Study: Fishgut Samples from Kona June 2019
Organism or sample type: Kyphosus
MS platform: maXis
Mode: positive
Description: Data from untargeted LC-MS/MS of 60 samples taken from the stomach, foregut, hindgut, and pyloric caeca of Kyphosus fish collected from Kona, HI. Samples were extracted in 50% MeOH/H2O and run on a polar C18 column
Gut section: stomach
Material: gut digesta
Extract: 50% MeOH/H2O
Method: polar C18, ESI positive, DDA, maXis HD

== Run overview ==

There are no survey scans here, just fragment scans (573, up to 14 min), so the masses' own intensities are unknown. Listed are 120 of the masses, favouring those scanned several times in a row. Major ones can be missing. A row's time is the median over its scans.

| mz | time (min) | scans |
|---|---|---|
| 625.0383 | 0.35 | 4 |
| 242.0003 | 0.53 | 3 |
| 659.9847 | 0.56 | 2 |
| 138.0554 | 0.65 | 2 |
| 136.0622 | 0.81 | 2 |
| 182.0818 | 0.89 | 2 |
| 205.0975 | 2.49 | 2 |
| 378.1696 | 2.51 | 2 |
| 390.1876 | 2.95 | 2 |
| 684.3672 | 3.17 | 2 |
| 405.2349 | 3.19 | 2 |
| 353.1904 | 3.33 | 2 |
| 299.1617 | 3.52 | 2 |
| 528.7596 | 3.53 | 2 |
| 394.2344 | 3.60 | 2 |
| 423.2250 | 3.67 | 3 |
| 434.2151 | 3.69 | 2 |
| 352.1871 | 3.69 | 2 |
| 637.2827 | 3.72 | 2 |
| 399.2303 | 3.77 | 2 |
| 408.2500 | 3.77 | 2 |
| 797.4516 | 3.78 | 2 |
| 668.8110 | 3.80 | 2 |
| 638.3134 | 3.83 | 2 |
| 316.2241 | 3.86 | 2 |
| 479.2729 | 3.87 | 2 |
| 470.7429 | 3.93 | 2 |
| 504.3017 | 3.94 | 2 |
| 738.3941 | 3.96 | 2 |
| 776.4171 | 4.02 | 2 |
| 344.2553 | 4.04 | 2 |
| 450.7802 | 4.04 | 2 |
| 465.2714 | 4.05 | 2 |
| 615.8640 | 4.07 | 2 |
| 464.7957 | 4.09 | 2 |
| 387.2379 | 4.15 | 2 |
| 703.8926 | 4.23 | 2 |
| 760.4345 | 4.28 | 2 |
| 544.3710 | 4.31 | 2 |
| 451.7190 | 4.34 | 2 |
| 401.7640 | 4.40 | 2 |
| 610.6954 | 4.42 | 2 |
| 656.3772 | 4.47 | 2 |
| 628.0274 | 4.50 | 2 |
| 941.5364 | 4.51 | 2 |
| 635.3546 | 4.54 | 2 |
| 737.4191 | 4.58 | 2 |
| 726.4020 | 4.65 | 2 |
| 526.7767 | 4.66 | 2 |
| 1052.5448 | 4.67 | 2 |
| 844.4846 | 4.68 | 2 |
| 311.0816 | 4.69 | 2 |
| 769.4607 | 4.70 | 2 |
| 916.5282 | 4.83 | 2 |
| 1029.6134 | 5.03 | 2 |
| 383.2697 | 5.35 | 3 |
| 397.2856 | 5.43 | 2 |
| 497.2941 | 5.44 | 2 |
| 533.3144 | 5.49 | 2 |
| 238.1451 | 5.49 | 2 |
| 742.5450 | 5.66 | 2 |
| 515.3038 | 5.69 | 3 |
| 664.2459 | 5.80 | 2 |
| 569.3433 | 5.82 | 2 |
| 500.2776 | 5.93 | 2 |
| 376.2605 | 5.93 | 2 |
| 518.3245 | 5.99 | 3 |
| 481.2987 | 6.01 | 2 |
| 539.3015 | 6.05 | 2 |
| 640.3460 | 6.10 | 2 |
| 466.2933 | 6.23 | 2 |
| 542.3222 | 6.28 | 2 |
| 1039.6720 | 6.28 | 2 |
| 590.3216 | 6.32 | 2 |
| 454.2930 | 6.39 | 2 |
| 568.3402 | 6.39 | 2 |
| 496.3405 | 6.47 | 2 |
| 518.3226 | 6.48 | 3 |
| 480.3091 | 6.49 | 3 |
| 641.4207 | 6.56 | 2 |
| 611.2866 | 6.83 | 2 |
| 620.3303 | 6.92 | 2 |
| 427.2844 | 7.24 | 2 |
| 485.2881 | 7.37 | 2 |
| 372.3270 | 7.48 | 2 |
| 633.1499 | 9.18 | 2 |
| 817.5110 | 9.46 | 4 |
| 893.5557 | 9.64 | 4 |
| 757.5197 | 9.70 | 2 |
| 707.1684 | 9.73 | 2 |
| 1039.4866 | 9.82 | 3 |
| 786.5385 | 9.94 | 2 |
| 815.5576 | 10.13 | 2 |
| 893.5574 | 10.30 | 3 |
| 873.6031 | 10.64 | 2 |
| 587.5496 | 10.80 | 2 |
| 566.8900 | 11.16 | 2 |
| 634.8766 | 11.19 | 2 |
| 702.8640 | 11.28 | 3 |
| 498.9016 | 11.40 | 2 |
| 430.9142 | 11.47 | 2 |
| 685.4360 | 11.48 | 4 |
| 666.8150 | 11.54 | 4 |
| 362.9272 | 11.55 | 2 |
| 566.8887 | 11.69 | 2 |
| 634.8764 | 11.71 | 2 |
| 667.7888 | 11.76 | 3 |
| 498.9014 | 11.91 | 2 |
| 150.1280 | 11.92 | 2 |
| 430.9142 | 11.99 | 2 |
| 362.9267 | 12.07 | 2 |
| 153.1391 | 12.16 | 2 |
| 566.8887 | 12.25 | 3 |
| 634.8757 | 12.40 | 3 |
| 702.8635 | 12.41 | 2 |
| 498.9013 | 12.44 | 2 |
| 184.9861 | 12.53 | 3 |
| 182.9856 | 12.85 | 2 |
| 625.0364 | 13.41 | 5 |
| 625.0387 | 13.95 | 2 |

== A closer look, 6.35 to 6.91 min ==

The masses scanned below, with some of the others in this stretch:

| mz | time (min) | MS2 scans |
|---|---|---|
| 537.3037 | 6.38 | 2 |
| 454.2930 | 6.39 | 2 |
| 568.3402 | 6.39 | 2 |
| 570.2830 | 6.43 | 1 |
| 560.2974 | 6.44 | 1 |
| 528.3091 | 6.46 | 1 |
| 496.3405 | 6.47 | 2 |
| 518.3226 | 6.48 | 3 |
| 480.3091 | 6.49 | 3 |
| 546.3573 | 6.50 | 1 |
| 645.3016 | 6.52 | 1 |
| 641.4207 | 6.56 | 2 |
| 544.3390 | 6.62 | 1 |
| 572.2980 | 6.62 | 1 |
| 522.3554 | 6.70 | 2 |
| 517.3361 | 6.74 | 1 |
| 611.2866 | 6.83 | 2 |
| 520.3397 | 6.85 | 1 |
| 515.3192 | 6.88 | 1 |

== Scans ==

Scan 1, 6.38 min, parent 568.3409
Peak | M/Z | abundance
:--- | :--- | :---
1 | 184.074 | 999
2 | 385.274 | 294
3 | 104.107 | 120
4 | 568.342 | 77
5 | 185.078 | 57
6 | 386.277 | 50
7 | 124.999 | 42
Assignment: lysophosphatidylcholine; LPC 22:6; C30H50NO7P; [M+H]+.
Fragment ions: 104.107 C5H14NO+ | 184.074 C5H15NO4P+ | 568.342 C30H51NO7P+ precursor

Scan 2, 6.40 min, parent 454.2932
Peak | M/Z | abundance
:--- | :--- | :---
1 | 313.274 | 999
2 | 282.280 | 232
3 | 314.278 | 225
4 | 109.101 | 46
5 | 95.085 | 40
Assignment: Lipid: LPE 16:0 (C21H44NO7P, [M+H]+). The spectrum gives chain length, not branching or attachment site.
Fragment ions: 109.101 C8H13+ | 282.280 C18H36NO+ (loss of C3H9O6P) | 313.274 C19H37O3+ (loss of C2H8NO4P)

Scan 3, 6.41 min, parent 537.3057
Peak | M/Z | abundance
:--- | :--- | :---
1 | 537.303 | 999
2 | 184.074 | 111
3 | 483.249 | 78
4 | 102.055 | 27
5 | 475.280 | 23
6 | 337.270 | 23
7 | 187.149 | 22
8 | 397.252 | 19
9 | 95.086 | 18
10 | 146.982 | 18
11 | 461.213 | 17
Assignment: By mass alone: 102.055 C4H8NO2+, 95.086 C7H11+. No confident formula. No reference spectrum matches.

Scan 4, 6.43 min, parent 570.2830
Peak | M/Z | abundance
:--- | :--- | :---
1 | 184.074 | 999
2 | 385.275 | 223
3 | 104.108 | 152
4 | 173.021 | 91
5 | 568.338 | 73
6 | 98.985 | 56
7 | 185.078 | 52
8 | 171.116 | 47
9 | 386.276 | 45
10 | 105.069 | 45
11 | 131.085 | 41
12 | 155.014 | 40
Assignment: Likely the lipid LPS 22:6 (C28H44NO9P, [M+H]+).
Fragment ions: 98.985 H4O4P+ | 104.108 C5H14NO+ | 105.069 C8H9+ | 131.085 C10H11+ | 173.021 C3H10O6P+ | 184.074 C5H15NO4P+

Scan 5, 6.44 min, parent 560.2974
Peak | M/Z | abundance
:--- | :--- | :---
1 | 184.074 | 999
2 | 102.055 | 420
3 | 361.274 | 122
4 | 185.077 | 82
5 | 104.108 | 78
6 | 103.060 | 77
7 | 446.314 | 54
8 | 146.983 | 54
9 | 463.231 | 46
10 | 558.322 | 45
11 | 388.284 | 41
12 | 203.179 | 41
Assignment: By mass alone: 104.108 C5H14NO+, 102.055 C4H8NO2+. Ranked ion formulas (unconfirmed): C29H42N3O8+ 0.10. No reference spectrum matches.

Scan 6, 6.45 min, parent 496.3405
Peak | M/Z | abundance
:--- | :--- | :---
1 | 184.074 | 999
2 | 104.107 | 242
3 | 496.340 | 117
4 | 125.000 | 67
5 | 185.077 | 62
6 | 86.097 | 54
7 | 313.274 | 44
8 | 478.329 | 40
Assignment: Fragments are those of a lysophosphatidylcholine. Mass fits LPC 16:0, C24H50NO7P, as [M+H]+. Branching and the place of the chain on the backbone are not determined.
Fragment ions: 86.097 C5H12N+ | 104.107 C5H14NO+ | 125.000 C2H6O4P+ | 184.074 C5H15NO4P+ | 313.274 C19H37O3+ (loss of C5H14NO4P) | 478.329 C24H49NO6P+ (loss of H2O) | 496.340 C24H51NO7P+ precursor

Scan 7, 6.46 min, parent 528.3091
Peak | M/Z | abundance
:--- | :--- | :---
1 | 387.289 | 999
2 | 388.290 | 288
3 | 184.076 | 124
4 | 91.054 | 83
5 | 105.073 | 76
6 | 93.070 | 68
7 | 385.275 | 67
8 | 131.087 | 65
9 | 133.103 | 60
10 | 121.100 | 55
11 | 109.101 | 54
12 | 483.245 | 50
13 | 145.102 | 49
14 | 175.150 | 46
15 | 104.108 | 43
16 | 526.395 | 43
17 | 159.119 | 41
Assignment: Ion formula probably C27H47NO7P+. A better scan would help confirm this.

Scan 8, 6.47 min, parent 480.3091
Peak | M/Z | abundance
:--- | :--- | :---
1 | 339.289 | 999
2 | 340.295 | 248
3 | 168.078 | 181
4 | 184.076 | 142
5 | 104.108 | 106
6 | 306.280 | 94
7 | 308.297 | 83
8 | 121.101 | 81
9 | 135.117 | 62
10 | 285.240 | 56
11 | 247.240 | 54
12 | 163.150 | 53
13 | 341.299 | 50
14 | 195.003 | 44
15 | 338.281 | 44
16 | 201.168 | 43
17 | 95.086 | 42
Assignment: The ion is C23H47NO7P+.
Fragment ions: 95.086 C7H11+ | 104.108 C5H14NO+ | 121.101 C9H13+ | 135.117 C10H15+ | 168.078 C5H15NO3P+ | 184.076 C12H10NO+ | 306.280 C20H36NO+ | 308.297 C20H38NO+ (loss of C3H9O6P) | 339.289 C21H39O3+ (loss of C2H8NO4P)

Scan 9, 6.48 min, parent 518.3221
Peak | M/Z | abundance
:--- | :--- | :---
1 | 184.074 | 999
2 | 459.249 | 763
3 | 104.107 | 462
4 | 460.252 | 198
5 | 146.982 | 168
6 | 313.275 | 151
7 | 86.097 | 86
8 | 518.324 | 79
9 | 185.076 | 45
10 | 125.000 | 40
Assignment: Comes out with scan 6, and together they fit one molecule, C24H50NO7P, as [M+H]+ there and [M+Na]+ here. So this ion is probably C24H50NNaO7P+.
Fragment ions: 86.097 C5H12N+ | 104.107 C5H14NO+ | 146.982 C2H5NaO4P+ | 313.275 C19H37O3+ | 459.249 C21H41NaO7P+ (loss of C3H9N) | 518.324 C24H50NNaO7P+ precursor

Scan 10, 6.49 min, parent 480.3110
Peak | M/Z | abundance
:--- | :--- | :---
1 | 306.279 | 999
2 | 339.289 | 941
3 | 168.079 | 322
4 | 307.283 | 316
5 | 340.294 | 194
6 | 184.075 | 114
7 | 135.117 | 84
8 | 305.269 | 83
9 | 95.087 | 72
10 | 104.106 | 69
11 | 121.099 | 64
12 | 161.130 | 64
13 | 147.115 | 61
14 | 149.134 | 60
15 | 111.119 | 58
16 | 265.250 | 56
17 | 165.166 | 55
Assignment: The ion is C23H47NO7P+. Likely class: Glycerophospholipids.
Fragment ions: 104.106 C5H14NO+ | 135.117 C10H15+ | 149.134 C11H17+ | 168.079 C5H15NO3P+ | 184.075 C5H15NO4P+ | 305.269 C17H37O4+ (loss of C6H10NO3P) | 306.279 C20H36NO+ | 339.289 C21H39O3+ (loss of C2H8NO4P)

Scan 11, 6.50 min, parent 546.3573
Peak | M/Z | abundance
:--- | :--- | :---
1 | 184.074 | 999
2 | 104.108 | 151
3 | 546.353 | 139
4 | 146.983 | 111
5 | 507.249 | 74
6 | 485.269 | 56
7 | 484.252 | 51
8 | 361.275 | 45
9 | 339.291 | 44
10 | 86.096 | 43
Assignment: Likely the lipid LPC 20:3 (C28H52NO7P, [M+H]+).
Fragment ions: 86.096 C5H12N+ | 104.108 C5H14NO+ | 184.074 C5H15NO4P+ | 339.291 C21H39O3+ | 361.275 C23H37O3+ | 546.353 C28H53NO7P+ precursor

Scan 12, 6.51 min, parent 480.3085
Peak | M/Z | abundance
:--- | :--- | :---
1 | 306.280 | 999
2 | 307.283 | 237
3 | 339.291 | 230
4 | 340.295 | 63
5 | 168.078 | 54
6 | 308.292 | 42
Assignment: Likely formula C23H46NO7P ([M+H]+, ion C23H47NO7P+). Likely class: Glycerophospholipids.
Fragment ions: 306.280 C20H36NO+ | 339.291 C21H39O3+ (loss of C2H8NO4P)

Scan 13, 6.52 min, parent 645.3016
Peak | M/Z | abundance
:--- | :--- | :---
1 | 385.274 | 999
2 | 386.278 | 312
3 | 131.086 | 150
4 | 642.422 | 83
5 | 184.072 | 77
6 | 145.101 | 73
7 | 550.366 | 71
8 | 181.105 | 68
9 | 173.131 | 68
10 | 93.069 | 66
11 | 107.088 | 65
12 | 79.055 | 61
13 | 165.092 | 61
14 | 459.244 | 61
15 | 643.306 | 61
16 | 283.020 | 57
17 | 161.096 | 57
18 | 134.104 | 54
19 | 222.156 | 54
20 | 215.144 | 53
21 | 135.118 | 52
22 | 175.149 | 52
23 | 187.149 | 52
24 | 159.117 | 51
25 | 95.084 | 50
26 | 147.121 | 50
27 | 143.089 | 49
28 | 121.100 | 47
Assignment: By mass alone: 159.117 C12H15+, 145.101 C11H13+, 135.118 C10H15+, 131.086 C10H11+. No confident formula. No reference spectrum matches.

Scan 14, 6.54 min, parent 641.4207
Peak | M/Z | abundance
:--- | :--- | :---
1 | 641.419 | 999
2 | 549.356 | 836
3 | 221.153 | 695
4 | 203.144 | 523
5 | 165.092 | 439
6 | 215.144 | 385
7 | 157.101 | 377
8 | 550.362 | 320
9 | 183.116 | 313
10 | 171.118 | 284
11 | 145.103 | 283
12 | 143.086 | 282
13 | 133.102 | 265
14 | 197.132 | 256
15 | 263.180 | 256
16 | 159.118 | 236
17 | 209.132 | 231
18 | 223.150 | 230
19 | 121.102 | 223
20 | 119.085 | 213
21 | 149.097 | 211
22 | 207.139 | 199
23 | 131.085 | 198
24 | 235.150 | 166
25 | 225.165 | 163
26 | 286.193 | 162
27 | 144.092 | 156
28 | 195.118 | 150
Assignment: By mass alone: 171.118 C13H15+, 159.118 C12H15+, 157.101 C12H13+, 149.097 C10H13O+, 145.103 C11H13+, 143.086 C11H11+, 133.102 C10H13+, 131.085 C10H11+, 121.102 C9H13+, 119.085 C9H11+. No confident formula. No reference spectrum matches.

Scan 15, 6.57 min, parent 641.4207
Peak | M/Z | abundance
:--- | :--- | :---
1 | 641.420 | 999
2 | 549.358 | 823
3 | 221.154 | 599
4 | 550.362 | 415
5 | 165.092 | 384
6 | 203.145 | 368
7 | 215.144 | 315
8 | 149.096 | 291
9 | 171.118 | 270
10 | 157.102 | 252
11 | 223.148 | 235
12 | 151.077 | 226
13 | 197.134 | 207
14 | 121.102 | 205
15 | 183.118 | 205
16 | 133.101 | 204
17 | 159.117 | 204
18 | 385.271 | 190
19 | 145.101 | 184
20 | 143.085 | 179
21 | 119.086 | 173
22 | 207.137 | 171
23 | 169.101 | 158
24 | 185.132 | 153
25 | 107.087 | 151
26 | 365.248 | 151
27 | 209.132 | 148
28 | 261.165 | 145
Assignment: By mass alone: 171.118 C13H15+, 169.101 C13H13+, 159.117 C12H15+, 157.102 C12H13+, 145.101 C11H13+, 143.085 C11H11+, 121.102 C9H13+, 119.086 C9H11+. Ranked ion formulas (unconfirmed): C42H57O5+ 0.47. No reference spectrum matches.

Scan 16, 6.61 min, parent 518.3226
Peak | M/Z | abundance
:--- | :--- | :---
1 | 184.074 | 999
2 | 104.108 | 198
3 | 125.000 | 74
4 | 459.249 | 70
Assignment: Comes out with scan 6, and together they fit one molecule, C24H50NO7P, as [M+H]+ there and [M+Na]+ here. From this scan alone: Likely formula C26H48NO7P ([M+H]+, ion C26H49NO7P+).
Fragment ions: 104.108 C5H14NO+ | 125.000 C2H6O4P+ | 184.074 C5H15NO4P+

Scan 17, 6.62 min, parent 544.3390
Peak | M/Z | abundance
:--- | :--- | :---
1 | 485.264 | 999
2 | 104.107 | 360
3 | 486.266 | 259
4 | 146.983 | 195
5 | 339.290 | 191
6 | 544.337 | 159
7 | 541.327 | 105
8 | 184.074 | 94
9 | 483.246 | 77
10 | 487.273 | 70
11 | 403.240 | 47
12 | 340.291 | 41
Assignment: Likely formula C26H52NO7P ([M+Na]+, ion C26H52NNaO7P+). Likely class: Glycerophospholipids.
Fragment ions: 104.107 C5H14NO+ | 146.983 C2H5NaO4P+ | 339.290 C21H39O3+ | 403.240 C24H36O3P+ | 485.264 C23H43NaO7P+ (loss of C3H9N) | 544.337 C26H52NNaO7P+ precursor

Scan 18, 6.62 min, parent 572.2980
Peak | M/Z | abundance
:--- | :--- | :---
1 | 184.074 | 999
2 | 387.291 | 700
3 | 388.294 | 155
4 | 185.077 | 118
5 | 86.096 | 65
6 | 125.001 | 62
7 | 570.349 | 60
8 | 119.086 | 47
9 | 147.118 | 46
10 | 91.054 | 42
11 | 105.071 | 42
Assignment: Likely formula C28H46NO9P ([M+H]+, ion C28H47NO9P+).
Fragment ions: 86.096 C5H12N+ | 91.054 C7H7+ | 105.071 C8H9+ | 119.086 C9H11+ | 125.001 C2H6O4P+ | 147.118 C11H15+ | 184.074 C5H15NO4P+ | 387.291 C25H39O3+ (loss of C3H8NO6P)

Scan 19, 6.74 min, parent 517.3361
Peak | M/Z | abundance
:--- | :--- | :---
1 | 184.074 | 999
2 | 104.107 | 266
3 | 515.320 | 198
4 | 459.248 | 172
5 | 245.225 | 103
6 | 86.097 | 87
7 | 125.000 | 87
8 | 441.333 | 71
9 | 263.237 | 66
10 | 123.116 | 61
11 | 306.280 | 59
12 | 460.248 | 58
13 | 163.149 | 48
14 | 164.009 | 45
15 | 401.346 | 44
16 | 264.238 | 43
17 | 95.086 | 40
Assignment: By mass alone: 104.107 C5H14NO+, 86.097 C5H12N+. Often a marker: 104.107 (choline); isomers are possible. No confident formula. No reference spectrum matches.

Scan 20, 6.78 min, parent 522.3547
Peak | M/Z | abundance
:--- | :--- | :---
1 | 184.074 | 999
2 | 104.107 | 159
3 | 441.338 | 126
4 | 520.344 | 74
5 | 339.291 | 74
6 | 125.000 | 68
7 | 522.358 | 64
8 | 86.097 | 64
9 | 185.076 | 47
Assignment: Comes out with scan 17, and the two masses fit one molecule, C26H52NO7P, as [M+Na]+ there and [M+H]+ here. lysophosphatidylcholine; LPC 18:1; C26H52NO7P; [M+H]+. The chain is known only by its carbons and double bonds.
Fragment ions: 86.097 C5H12N+ | 104.107 C5H14NO+ | 125.000 C2H6O4P+ | 184.074 C5H15NO4P+ | 339.291 C21H39O3+ (loss of C5H14NO4P) | 522.358 C26H53NO7P+ precursor

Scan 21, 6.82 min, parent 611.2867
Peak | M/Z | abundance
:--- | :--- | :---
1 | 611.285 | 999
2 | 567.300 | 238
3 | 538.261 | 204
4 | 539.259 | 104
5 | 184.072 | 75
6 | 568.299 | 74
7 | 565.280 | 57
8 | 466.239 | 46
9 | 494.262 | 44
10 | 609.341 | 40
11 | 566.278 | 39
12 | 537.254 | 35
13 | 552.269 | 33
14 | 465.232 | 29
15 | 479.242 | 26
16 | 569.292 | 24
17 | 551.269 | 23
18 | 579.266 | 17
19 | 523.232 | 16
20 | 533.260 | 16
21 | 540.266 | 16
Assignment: Neutral losses: CO2 to 567.300, C6H10O4 to 465.232. No confident formula. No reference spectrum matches.

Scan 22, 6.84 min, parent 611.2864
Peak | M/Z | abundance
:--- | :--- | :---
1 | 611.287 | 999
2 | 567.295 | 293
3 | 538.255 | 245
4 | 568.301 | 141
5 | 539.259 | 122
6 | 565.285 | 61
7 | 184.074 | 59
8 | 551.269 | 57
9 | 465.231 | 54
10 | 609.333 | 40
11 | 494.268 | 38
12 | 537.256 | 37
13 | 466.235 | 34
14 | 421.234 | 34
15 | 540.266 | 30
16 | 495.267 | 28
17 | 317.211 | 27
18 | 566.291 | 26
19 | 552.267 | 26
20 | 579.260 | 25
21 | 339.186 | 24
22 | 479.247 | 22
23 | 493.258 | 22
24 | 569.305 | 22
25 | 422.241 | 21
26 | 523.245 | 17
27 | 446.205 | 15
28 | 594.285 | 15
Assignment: Likely formula C35H38N4O6 ([M+H]+, ion C35H39N4O6+).

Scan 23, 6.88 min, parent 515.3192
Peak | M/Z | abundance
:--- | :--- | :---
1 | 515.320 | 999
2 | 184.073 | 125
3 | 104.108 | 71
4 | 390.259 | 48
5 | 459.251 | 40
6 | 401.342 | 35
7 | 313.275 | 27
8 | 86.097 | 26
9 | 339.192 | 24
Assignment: By mass alone: 104.108 C5H14NO+, 86.097 C5H12N+. Often a marker: 104.108 (choline); isomers are possible. No confident formula. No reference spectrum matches.

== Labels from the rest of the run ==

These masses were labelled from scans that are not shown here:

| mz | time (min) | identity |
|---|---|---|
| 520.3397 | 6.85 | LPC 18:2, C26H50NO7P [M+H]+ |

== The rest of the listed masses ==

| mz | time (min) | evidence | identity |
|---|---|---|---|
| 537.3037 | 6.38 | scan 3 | no label |
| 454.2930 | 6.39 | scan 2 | LPE 16:0, C21H44NO7P [M+H]+ |
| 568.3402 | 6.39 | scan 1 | LPC 22:6, C30H50NO7P [M+H]+ |
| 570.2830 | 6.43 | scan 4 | likely LPS 22:6, C28H44NO9P [M+H]+ |
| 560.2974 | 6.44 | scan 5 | no label |
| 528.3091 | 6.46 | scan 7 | tentatively C27H47NO7P+ |
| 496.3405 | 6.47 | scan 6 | LPC 16:0, C24H50NO7P [M+H]+ |
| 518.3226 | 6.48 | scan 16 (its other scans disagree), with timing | probably C26H48NO7P [M+H]+, though it may just be [M+Na]+ of the molecule that gives 496.3405 (LPC 16:0) |
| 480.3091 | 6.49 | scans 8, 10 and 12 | probably C23H46NO7P [M+H]+ |
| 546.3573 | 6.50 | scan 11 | likely LPC 20:3, C28H52NO7P [M+H]+ |
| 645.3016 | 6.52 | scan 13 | no label |
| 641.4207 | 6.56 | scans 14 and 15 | no label |
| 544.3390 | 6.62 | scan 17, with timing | probably [M+Na]+ of the molecule that gives 522.3554 (LPC 18:1) |
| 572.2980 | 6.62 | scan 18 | probably C28H46NO9P [M+H]+ |
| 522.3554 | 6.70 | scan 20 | LPC 18:1, C26H52NO7P [M+H]+ |
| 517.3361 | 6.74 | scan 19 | no label |
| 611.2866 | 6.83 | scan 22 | probably C35H38N4O6 [M+H]+ |
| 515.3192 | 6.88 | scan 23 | no label |

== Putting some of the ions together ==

- At 6.70 min, 2 masses probably come from one molecule, LPC 18:1 (C26H52NO7P): 522.3554 [M+H]+ and 544.3390 [M+Na]+.